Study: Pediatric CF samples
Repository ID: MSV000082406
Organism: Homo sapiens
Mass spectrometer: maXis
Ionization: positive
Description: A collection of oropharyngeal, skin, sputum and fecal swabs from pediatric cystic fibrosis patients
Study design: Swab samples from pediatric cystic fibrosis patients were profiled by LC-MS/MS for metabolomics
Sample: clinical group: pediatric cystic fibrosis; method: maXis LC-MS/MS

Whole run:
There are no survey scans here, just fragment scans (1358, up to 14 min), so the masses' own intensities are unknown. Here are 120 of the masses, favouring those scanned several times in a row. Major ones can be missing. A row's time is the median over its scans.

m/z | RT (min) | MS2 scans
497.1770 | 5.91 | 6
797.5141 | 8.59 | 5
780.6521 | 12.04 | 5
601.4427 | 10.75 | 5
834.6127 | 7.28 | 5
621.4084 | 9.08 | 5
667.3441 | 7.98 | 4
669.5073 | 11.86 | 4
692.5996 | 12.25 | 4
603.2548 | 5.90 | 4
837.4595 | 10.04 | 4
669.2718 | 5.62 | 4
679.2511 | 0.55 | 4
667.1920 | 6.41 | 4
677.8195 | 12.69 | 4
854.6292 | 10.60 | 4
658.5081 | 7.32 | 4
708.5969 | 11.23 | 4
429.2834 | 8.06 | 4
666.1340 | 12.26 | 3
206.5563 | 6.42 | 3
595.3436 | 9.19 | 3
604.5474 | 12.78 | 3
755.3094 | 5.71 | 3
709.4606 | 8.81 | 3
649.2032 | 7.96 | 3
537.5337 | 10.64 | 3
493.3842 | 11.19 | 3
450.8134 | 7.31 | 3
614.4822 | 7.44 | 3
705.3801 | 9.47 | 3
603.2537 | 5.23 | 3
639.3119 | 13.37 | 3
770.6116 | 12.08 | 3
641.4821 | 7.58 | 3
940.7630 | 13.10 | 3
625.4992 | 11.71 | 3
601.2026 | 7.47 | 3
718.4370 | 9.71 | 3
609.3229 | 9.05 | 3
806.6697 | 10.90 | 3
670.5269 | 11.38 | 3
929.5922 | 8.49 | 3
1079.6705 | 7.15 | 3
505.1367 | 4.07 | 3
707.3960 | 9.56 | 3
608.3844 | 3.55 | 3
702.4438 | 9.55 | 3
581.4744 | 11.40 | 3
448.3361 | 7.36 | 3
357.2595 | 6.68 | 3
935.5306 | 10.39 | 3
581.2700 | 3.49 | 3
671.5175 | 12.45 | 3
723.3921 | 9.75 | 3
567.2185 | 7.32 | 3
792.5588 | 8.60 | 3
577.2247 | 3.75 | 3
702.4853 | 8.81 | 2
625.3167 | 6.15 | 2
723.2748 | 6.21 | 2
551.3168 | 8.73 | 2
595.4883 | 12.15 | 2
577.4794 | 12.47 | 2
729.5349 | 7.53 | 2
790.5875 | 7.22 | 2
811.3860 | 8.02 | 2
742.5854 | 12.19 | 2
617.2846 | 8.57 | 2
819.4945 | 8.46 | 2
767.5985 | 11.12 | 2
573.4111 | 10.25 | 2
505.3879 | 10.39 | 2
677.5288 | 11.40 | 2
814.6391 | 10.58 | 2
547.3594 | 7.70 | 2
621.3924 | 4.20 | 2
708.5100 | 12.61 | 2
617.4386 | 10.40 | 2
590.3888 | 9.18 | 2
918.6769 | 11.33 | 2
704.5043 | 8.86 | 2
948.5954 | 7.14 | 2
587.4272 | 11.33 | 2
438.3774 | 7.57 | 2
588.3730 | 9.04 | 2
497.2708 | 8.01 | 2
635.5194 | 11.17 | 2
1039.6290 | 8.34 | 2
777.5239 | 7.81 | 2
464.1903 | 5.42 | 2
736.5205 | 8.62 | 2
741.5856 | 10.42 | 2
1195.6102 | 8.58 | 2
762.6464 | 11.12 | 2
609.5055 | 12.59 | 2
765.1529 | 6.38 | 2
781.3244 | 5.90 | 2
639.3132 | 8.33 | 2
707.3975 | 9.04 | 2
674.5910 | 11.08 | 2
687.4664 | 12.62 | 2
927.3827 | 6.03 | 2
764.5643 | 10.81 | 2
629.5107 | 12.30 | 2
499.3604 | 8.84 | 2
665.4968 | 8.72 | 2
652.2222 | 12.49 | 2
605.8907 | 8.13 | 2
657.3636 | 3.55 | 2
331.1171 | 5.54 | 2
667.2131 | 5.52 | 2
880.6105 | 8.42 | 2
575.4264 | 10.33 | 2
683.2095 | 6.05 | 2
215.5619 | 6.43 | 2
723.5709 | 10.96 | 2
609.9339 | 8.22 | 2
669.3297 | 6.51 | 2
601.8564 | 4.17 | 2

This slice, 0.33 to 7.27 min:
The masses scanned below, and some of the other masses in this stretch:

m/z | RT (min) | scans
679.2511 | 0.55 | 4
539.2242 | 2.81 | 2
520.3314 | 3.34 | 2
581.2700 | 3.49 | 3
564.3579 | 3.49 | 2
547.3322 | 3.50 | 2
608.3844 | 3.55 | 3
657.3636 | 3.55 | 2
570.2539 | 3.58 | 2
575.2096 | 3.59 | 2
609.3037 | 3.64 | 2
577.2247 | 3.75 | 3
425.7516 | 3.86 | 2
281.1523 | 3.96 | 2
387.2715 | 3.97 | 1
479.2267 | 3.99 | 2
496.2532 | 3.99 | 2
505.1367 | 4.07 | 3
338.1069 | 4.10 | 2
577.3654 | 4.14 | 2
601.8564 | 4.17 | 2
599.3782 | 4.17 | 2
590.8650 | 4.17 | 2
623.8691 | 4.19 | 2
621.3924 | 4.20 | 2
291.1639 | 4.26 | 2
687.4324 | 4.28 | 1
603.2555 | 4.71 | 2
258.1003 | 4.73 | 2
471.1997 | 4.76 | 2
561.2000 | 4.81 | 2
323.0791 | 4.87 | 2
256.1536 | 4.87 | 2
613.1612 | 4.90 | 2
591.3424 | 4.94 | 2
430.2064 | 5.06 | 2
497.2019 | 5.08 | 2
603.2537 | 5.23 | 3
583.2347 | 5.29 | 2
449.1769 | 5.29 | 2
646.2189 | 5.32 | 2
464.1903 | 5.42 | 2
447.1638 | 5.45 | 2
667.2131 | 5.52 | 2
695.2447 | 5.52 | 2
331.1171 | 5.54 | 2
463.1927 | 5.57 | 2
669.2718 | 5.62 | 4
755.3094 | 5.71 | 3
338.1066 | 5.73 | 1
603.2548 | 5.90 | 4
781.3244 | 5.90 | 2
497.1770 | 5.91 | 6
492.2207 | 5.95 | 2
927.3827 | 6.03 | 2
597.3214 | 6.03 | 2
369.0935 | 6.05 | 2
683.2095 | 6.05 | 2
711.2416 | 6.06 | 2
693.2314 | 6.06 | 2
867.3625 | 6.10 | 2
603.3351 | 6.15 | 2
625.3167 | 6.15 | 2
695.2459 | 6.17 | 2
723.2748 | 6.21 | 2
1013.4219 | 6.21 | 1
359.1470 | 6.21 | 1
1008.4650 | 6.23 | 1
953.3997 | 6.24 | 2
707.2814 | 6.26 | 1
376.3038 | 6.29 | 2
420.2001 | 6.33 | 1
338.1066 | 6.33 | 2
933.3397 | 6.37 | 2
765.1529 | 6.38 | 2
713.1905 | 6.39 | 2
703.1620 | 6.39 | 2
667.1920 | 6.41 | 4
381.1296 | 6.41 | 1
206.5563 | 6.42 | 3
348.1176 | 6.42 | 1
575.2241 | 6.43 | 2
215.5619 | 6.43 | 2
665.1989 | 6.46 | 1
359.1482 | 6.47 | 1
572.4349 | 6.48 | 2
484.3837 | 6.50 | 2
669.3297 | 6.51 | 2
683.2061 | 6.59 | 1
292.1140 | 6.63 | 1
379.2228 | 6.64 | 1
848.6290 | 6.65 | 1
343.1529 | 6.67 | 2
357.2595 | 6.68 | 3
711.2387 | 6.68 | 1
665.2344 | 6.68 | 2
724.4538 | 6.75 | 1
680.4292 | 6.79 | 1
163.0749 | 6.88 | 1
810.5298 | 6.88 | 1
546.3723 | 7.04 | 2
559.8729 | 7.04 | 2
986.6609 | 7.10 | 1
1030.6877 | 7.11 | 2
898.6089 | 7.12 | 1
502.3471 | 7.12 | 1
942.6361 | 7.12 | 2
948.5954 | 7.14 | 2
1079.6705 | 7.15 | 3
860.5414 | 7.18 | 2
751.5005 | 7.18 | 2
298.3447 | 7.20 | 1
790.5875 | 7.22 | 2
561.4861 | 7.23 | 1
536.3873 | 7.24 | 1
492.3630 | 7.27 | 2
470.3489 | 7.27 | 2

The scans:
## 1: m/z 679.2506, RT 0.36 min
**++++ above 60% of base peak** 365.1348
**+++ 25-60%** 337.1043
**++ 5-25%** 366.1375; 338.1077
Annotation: Precursor ion composition C21H48N2O20P+; no structure assigned.

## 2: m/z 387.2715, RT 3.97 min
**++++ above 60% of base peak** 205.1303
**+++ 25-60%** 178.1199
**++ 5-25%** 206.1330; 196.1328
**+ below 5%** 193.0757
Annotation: Assigned product ions: 205.1303 C10H18N2NaO+, 196.1328 C11H18NO2+, 178.1199 C9H17NNaO+. Composition C20H36N4NaO2+; not identified further. Confidence 0.98.

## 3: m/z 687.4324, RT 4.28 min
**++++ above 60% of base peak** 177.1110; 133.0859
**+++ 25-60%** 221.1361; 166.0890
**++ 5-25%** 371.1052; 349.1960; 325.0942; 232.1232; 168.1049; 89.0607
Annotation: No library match. No confident formula. Small ions: 133.0859 C6H13O3+. Commonly read as 133.0859 (polyethylene glycol unit), though other structures fit.

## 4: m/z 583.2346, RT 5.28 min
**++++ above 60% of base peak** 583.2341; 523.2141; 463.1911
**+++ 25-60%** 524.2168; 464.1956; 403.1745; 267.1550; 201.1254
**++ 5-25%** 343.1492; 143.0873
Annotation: Composition C26H40NaO13+; not identified further. Confidence 0.91.

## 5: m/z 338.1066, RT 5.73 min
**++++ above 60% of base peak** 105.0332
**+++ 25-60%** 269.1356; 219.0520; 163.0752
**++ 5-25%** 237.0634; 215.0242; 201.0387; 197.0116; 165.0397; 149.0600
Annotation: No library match. No confident formula.

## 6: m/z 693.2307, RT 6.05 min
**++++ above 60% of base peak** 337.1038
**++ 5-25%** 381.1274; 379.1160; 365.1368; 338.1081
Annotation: Ion formula probably C31H42NaO16+. This scan alone may not settle the call. Confidence 0.73.

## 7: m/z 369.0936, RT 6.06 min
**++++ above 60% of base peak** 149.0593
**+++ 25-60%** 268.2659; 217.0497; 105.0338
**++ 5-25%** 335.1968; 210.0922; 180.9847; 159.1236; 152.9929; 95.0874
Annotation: Ion formula probably C18H18NaO7+. Confidence 0.57.

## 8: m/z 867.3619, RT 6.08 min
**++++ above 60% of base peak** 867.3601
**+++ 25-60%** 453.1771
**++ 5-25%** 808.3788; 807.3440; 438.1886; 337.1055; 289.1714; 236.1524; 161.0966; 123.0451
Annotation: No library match. No confident formula. Losses from the precursor: C2H4O2 to 807.3440.

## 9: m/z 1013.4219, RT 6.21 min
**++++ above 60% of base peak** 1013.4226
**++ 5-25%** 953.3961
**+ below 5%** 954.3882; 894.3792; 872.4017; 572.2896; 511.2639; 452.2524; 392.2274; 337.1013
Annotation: Ion formula probably C46H70NaO23+. This scan alone may not settle the call. Confidence 0.68.

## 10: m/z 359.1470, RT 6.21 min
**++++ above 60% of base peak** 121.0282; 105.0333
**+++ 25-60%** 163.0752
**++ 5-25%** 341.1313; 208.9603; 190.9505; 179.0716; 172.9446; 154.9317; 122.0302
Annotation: Ion formula probably C20H23O6+. Confidence 0.73.

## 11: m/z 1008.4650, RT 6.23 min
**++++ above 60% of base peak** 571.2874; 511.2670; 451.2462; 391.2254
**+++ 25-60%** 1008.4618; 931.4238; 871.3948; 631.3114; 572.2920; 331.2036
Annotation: Ion formula probably C46H74NO23+. This ion alone may not settle the call. Confidence 0.66.

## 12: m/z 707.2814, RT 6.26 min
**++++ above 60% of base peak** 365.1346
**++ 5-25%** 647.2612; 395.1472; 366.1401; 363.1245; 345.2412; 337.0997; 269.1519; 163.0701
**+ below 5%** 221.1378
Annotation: Ion formula probably C40H44NaO10+. Confidence 0.57.

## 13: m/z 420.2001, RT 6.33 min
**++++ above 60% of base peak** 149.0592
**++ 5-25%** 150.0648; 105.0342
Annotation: [M+NH4]+ of C22H26O7, probably 2-[2-[2-(2-benzoyloxyethoxy)ethoxy]ethoxy]ethyl benzoate, O=C(OCCOCCOCCOCCOC(=O)c1ccccc1)c1ccccc1. Confidence 0.72. Class: Benzene and substituted derivatives. This scan alone may not settle the call.
Structure candidates for C22H26O7 [M+NH4]+, most likely first:
  2-[2-[2-(2-benzoyloxyethoxy)ethoxy]ethoxy]ethyl benzoate, O=C(OCCOCCOCCOCCOC(=O)c1ccccc1)c1ccccc1: 72%
  none of these: 28%

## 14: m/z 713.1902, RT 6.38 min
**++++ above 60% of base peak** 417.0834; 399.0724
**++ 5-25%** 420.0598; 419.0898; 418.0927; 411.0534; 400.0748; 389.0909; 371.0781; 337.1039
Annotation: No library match. Candidate ion formulas, none certain: C23H41N2O21S+ 0.44.

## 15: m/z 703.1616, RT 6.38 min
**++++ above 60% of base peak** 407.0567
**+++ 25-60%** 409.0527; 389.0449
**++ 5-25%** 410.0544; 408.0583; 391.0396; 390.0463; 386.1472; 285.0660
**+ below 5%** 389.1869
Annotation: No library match. Candidate ion formulas, none certain: C28H35N2O17S+ 0.34.

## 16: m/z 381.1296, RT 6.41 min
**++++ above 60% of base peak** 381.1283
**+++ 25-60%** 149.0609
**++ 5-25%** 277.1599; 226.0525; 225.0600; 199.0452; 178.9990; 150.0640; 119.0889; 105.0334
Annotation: Composition C20H22NaO6+; not identified further. This scan alone may not settle the call.

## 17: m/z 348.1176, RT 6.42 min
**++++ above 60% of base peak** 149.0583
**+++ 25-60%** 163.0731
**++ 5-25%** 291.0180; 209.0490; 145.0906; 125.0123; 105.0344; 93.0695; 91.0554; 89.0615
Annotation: Ion formula probably C16H18N3O6+. Confidence 0.57.

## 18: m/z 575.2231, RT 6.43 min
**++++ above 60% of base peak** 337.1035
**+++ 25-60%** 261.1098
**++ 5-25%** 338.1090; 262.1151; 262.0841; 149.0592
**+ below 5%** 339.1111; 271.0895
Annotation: Ion formula probably C31H36NaO9+. Confidence 0.60.

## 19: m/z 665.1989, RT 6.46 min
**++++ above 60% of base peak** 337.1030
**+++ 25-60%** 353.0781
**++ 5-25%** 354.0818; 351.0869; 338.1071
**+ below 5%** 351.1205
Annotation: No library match. Candidate ion formulas, none certain: C26H37N2O18+ 0.22.

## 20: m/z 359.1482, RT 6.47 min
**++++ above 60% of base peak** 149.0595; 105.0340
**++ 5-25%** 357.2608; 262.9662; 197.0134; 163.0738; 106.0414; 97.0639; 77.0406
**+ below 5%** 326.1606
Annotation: [M+H]+ of C20H22O6, probably Triethylene glycol dibenzoate, O=C(OCCOCCOCCOC(=O)c1ccccc1)c1ccccc1. Confidence 0.74. Class: Benzene and substituted derivatives. This scan alone may not settle the call.
Structure candidates for C20H22O6 [M+H]+, most likely first:
  Triethylene glycol dibenzoate, O=C(OCCOCCOCCOC(=O)c1ccccc1)c1ccccc1: 74%
  none of these: 26%

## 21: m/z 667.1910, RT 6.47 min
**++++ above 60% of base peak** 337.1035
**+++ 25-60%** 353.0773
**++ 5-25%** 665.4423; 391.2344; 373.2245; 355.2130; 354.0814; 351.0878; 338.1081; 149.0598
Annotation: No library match. Candidate ion formulas, none certain: C24H35N4O18+ 0.11.

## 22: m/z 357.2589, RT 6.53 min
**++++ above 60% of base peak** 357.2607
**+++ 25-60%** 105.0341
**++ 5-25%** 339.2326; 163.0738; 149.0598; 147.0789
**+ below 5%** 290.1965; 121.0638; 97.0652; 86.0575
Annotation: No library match. No confident formula. Small ions: 97.0652 C6H9O+.

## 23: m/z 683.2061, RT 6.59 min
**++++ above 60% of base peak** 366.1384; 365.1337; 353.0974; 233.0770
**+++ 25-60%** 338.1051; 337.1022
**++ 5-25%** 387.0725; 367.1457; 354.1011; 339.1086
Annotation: C36H36NaO12+; most likely C18H18O6 as [2M+Na]+. No structure assigned. Confidence 0.90. Class: Benzene and substituted derivatives. This ion alone may not settle the call.

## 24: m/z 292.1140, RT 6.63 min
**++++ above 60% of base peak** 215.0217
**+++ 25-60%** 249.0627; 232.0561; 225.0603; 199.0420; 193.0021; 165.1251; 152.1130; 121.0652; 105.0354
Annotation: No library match. No confident formula. Small ions: 121.0652 C8H9O+.

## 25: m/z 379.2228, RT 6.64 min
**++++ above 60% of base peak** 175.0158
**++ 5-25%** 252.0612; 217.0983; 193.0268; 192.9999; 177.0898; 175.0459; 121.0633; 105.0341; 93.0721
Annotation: Fragments: 177.0898 C11H13O2+, 105.0341 C7H5O+. Ion formula probably C23H32NaO3+. Confidence 0.52. Class: Steroids and steroid derivatives.
Structure candidates for C23H32O3 [M+Na]+, most likely first:
  16-Dehydropregnenolone acetate, CC(=O)OC1CCC2(C)C(=CCC3C2CCC2(C)C(C(C)=O)=CCC32)C1: 31%
  none of these: 69%

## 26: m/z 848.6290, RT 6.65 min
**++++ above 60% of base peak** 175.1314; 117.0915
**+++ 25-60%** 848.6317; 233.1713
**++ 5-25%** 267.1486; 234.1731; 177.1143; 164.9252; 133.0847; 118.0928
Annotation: [M+NH4]+ of C42H86O15; best candidate, uncertain: CC(O)COC(C)COC(C)COC(C)COC(C)COC(C)COC(C)COC(C)COC(C)COC(C)COC(C)COC(C)COC(C)COC(C)CO. This scan alone may not settle the call. Confidence 0.66.
Structure candidates for C42H86O15 [M+NH4]+, most likely first:
  CC(O)COC(C)COC(C)COC(C)COC(C)COC(C)COC(C)COC(C)COC(C)COC(C)COC(C)COC(C)COC(C)COC(C)CO: 66%
  none of these: 34%

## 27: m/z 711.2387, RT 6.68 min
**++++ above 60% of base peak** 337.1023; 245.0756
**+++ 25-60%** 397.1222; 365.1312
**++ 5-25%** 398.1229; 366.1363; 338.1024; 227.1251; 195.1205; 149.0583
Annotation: Ion formula probably C38H40NaO12+. This scan alone may not settle the call. Confidence 0.76.

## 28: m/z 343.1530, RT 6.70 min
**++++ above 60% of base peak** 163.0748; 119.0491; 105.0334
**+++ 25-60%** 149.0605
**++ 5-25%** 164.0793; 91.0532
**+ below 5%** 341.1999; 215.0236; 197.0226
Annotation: [M+H]+ of C20H22O5; probably Di(propylene glycol) dibenzoate, CC(COCC(C)OC(=O)c1ccccc1)OC(=O)c1ccccc1 or a near isomer. Confidence 0.89.
Structure candidates for C20H22O5 [M+H]+, most likely first:
  Di(propylene glycol) dibenzoate, CC(COCC(C)OC(=O)c1ccccc1)OC(=O)c1ccccc1: 46%
  2-(2-benzoyloxypropoxy)propyl benzoate, CC(COC(=O)c1ccccc1)OCC(C)OC(=O)c1ccccc1: 10%
  3-(3-benzoyloxypropoxy)propyl benzoate, O=C(OCCCOCCCOC(=O)c1ccccc1)c1ccccc1: 8%
  2-(1-benzoyloxypropan-2-yloxy)propyl benzoate, CC(COC(=O)c1ccccc1)OC(C)COC(=O)c1ccccc1: 3%
  none of these: 33%

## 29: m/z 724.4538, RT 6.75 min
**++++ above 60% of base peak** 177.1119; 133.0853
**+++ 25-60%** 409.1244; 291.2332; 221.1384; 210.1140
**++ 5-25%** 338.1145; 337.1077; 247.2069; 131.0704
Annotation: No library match. No confident formula. Small ions: 131.0704 C6H11O3+.

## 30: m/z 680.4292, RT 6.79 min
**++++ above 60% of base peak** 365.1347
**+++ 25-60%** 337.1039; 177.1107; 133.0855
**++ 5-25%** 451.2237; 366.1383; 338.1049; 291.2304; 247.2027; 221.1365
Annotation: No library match. No confident formula. Small ions: 133.0855 C6H13O3+. Commonly read as 133.0855 (polyethylene glycol unit), though other structures fit.

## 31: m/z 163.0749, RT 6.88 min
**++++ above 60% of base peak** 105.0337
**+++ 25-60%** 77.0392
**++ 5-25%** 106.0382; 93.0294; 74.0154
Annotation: C10H11O2+; most likely C10H10O2 as [M+H]+. No structure assigned. This scan alone may not settle the call. Confidence 0.84.
Structure candidates for C10H10O2 [M+H]+, most likely first:
  Benzoylacetone, CC(=O)CC(=O)c1ccccc1: 27%
  1-(7-methoxycyclohepta-1,3,4,6-tetraen-1-yl)ethanone, COC1=CC=C=CC=C1C(C)=O: 21%
  cyclopropyl benzoate, O=C(OC1CC1)c1ccccc1: 3%
  none of these: 49%

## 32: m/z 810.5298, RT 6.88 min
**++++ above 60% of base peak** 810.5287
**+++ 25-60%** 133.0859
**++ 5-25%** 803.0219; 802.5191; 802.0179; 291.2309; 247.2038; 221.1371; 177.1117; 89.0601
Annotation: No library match. No confident formula. Small ions: 133.0859 C6H13O3+, 89.0601 C4H9O2+. Commonly read as 133.0859 (polyethylene glycol unit), 89.0601 (polyethylene glycol unit), though other structures fit.

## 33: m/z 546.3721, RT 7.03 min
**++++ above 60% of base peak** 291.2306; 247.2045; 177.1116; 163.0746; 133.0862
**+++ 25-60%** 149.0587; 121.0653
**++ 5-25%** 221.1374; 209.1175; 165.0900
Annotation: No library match. Candidate ion formulas, none certain: C27H52N3O8+ 0.16. Small ions: 133.0862 C6H13O3+, 121.0653 C8H9O+. Commonly read as 133.0862 (polyethylene glycol unit), though other structures fit.

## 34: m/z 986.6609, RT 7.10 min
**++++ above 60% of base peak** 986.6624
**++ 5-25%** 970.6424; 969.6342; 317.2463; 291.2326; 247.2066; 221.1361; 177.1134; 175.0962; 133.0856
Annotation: Ion formula probably C49H96NO18+. This scan alone may not settle the call. Confidence 0.82.

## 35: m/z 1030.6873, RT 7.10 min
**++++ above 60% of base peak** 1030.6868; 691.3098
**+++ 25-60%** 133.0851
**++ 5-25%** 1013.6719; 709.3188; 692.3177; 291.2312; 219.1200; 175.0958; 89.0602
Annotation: Ion formula probably C51H100NO19+. Confidence 0.55.
Structure candidates for C51H96O19 [M+NH4]+, most likely first:
  CCCCCCCCCc1ccc(OCCOCCOCCOCCOCCOCCOCCOCCOCCOCCOCCOCCOCCOCCOCCOCCOCCOCCO)cc1: 28%
  none of these: 72%

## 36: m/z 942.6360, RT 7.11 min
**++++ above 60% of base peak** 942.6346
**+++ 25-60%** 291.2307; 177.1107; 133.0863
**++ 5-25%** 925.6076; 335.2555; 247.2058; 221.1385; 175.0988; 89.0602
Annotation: Ion formula probably C47H92NO17+. Confidence 0.51.

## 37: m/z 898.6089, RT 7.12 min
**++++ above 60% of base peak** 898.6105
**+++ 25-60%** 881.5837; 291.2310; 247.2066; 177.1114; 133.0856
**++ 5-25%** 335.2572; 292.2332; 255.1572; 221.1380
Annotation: [M+NH4]+ of C45H84O16; best candidate, uncertain: CCCCCCCCCc1ccc(OCCOCCOCCOCCOCCOCCOCCOCCOCCOCCOCCOCCOCCOCCOCCO)cc1. This scan alone may not settle the call. Confidence 0.62.
Structure candidates for C45H84O16 [M+NH4]+, most likely first:
  CCCCCCCCCc1ccc(OCCOCCOCCOCCOCCOCCOCCOCCOCCOCCOCCOCCOCCOCCOCCO)cc1: 62%
  none of these: 38%

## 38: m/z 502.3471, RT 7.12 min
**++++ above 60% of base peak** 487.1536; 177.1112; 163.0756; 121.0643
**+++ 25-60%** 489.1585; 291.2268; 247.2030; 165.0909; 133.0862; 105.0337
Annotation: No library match. No confident formula. Small ions: 133.0862 C6H13O3+. Commonly read as 133.0862 (polyethylene glycol unit), though other structures fit.

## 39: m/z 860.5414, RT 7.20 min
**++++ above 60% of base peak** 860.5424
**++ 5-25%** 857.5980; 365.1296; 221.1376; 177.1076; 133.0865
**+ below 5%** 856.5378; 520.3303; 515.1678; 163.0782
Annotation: Ion formula probably C48H79NO10P+. The call may need more than this one scan.

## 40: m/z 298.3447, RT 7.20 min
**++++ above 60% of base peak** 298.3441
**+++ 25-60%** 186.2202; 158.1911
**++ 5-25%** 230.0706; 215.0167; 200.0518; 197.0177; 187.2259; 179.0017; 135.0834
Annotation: Composition C20H44N+; not identified further. This scan alone may not settle the call.

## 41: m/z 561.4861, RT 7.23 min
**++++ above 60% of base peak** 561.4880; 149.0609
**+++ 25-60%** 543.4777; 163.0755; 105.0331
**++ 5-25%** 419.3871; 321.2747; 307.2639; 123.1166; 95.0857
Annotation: Assigned product ions: 543.4777 C36H63O3+, 419.3871 C28H51O2+, 307.2639 C20H35O2+, 163.0755 C10H11O2+, 105.0331 C7H5O+, 95.0857 C7H11+. Ion formula probably C36H65O4+.

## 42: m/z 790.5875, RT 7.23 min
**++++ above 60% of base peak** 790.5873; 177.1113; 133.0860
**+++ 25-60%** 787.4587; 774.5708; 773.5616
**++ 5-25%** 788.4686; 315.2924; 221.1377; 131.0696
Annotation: Ion formula probably C39H84NO14+. Confidence 0.67.

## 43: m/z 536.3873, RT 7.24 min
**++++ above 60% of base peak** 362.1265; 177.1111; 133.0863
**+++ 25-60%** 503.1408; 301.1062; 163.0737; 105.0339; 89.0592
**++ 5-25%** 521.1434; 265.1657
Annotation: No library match. No confident formula. Small ions: 133.0863 C6H13O3+, 89.0592 C4H9O2+. Commonly read as 133.0863 (polyethylene glycol unit), 89.0592 (polyethylene glycol unit), though other structures fit.

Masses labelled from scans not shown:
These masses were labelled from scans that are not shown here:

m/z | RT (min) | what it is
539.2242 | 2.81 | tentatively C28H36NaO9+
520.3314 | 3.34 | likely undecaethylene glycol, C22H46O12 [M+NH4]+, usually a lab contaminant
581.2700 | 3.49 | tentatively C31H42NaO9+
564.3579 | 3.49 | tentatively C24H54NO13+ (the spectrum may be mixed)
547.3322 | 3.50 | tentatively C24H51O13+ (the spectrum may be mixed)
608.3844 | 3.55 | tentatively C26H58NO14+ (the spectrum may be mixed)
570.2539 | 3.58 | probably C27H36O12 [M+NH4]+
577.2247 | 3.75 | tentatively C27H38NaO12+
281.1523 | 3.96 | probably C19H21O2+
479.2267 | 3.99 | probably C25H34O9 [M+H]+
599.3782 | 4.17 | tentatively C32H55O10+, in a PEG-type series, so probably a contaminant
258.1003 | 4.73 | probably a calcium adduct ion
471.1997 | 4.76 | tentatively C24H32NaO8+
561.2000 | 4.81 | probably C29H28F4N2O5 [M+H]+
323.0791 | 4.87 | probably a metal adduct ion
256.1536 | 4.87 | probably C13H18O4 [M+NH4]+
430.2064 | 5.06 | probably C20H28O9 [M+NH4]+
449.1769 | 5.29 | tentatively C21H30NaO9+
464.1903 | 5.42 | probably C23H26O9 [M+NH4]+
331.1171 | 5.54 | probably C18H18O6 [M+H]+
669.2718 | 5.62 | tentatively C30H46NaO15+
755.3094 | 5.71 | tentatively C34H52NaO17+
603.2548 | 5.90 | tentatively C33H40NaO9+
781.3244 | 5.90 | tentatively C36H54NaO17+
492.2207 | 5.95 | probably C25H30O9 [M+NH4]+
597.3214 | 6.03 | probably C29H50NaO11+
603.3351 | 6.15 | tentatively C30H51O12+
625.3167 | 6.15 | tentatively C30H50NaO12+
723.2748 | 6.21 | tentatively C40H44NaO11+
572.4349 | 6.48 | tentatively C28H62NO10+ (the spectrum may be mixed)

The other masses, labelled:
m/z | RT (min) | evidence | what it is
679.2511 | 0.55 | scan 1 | C21H48N2O20P+
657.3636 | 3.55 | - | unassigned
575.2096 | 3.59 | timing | probably [M+Na]+ of the molecule that gives 570.2539 (C27H36O12)
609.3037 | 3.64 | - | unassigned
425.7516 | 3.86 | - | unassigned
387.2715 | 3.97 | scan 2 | C20H36N4NaO2+
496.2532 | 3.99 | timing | probably [M+NH4]+ of the molecule that gives 479.2267 (C25H34O9)
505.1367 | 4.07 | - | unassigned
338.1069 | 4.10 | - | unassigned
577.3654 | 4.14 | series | likely an ethoxylated polymer, in a series 44.026 Da apart in neutral mass
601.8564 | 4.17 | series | likely an ethoxylated polymer, in a series 44.026 Da apart in neutral mass
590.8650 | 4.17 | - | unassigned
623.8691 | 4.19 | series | likely an ethoxylated polymer, in a series 44.026 Da apart in neutral mass
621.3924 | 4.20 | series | likely an ethoxylated polymer, in a series 44.026 Da apart in neutral mass
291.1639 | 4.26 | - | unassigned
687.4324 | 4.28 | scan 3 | unassigned
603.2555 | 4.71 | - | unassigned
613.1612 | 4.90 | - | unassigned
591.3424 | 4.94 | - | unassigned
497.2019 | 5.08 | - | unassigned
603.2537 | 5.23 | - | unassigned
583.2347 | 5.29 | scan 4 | C26H40NaO13+
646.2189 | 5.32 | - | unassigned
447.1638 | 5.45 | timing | probably [M+H]+ of the molecule that gives 464.1903 (C23H26O9)
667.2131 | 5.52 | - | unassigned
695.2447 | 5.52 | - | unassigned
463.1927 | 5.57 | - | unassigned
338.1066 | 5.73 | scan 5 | unassigned
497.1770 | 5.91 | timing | probably [M+Na]+ of the molecule that gives 492.2207 (C25H30O9)
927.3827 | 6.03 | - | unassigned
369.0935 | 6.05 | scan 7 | tentatively C18H18NaO7+
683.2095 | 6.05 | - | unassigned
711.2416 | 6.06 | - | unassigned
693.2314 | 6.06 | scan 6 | tentatively C31H42NaO16+
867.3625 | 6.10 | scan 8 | unassigned
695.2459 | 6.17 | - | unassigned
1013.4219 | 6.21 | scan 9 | tentatively C46H70NaO23+
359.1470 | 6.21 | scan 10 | tentatively C20H23O6+
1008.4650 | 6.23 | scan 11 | tentatively C46H74NO23+
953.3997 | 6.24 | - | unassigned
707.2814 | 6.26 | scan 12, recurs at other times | tentatively C40H44NaO10+ (perhaps background, or a peak's tail)
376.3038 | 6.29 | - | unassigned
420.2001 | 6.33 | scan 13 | likely 2-[2-[2-(2-benzoyloxyethoxy)ethoxy]ethoxy]ethyl benzoate, C22H26O7 [M+NH4]+, usually a lab contaminant
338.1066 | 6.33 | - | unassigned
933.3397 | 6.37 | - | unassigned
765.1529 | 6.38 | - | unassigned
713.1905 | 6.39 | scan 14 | unassigned
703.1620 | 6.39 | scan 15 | unassigned
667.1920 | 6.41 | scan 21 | unassigned
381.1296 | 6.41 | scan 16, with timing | probably [M+Na]+ of the molecule that gives 359.1482 (likely Triethylene glycol dibenzoate), usually a lab contaminant
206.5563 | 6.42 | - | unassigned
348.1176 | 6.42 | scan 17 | tentatively C16H18N3O6+
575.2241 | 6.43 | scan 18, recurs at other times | tentatively C31H36NaO9+ (perhaps background, or a peak's tail)
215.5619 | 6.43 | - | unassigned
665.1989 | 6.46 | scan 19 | unassigned
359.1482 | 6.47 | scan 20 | likely Triethylene glycol dibenzoate, C20H22O6 [M+H]+, usually a lab contaminant
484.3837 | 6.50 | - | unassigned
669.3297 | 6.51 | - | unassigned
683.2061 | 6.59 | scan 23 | probably C18H18O6 [2M+Na]+
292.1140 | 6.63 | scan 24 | unassigned
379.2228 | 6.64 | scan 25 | tentatively C23H32NaO3+
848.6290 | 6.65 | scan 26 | tentatively CC(O)COC(C)COC(C)COC(C)COC(C)COC(C)COC(C)COC(C)COC(C)COC(C)COC(C)COC(C)COC(C)COC(C)CO, C42H86O15 [M+NH4]+, usually a lab contaminant
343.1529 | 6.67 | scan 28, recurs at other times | likely Di(propylene glycol) dibenzoate or an isomer, C20H22O5 [M+H]+, usually a lab contaminant (perhaps background, or a peak's tail)
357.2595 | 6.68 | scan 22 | unassigned
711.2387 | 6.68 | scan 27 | tentatively C38H40NaO12+
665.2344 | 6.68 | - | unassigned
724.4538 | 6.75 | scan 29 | unassigned
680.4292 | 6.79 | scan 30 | unassigned
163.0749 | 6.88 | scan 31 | probably C10H10O2 [M+H]+
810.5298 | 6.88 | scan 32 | unassigned
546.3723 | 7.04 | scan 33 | unassigned
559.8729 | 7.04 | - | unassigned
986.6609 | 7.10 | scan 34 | tentatively C49H96NO18+
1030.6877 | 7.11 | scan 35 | tentatively C51H100NO19+
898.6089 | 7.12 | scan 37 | tentatively CCCCCCCCCc1ccc(OCCOCCOCCOCCOCCOCCOCCOCCOCCOCCOCCOCCOCCOCCOCCO)cc1, C45H84O16 [M+NH4]+, usually a lab contaminant
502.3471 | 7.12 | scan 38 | unassigned
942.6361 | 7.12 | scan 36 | tentatively C47H92NO17+
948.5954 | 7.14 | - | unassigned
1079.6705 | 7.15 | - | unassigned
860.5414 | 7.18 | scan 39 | tentatively C48H79NO10P+
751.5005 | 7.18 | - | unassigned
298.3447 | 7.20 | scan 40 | probably C20H44N+
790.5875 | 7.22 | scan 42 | tentatively C39H84NO14+
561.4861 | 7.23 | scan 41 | tentatively C36H65O4+
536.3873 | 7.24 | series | likely an ethoxylated polymer, in a series 44.026 Da apart in neutral mass
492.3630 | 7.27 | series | likely an ethoxylated polymer, in a series 44.026 Da apart in neutral mass
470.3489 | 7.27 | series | likely an ethoxylated polymer, in a series 44.026 Da apart in neutral mass

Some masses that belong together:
- At 3.58 min, 2 masses probably come from one molecule, C27H36O12: 570.2539 [M+NH4]+ and 575.2096 [M+Na]+.
- At 3.99 min, 2 masses probably come from one molecule, C25H34O9: 479.2267 [M+H]+ and 496.2532 [M+NH4]+.
- At 5.42 min, 2 masses probably come from one molecule, C23H26O9: 464.1903 [M+NH4]+ and 447.1638 [M+H]+.
- At 5.95 min, 2 masses probably come from one molecule, C25H30O9: 492.2207 [M+NH4]+ and 497.1770 [M+Na]+.
- At 6.47 min, 2 masses probably come from one molecule, likely Triethylene glycol dibenzoate (C20H22O6), usually a lab contaminant: 359.1482 [M+H]+ and 381.1296 [M+Na]+.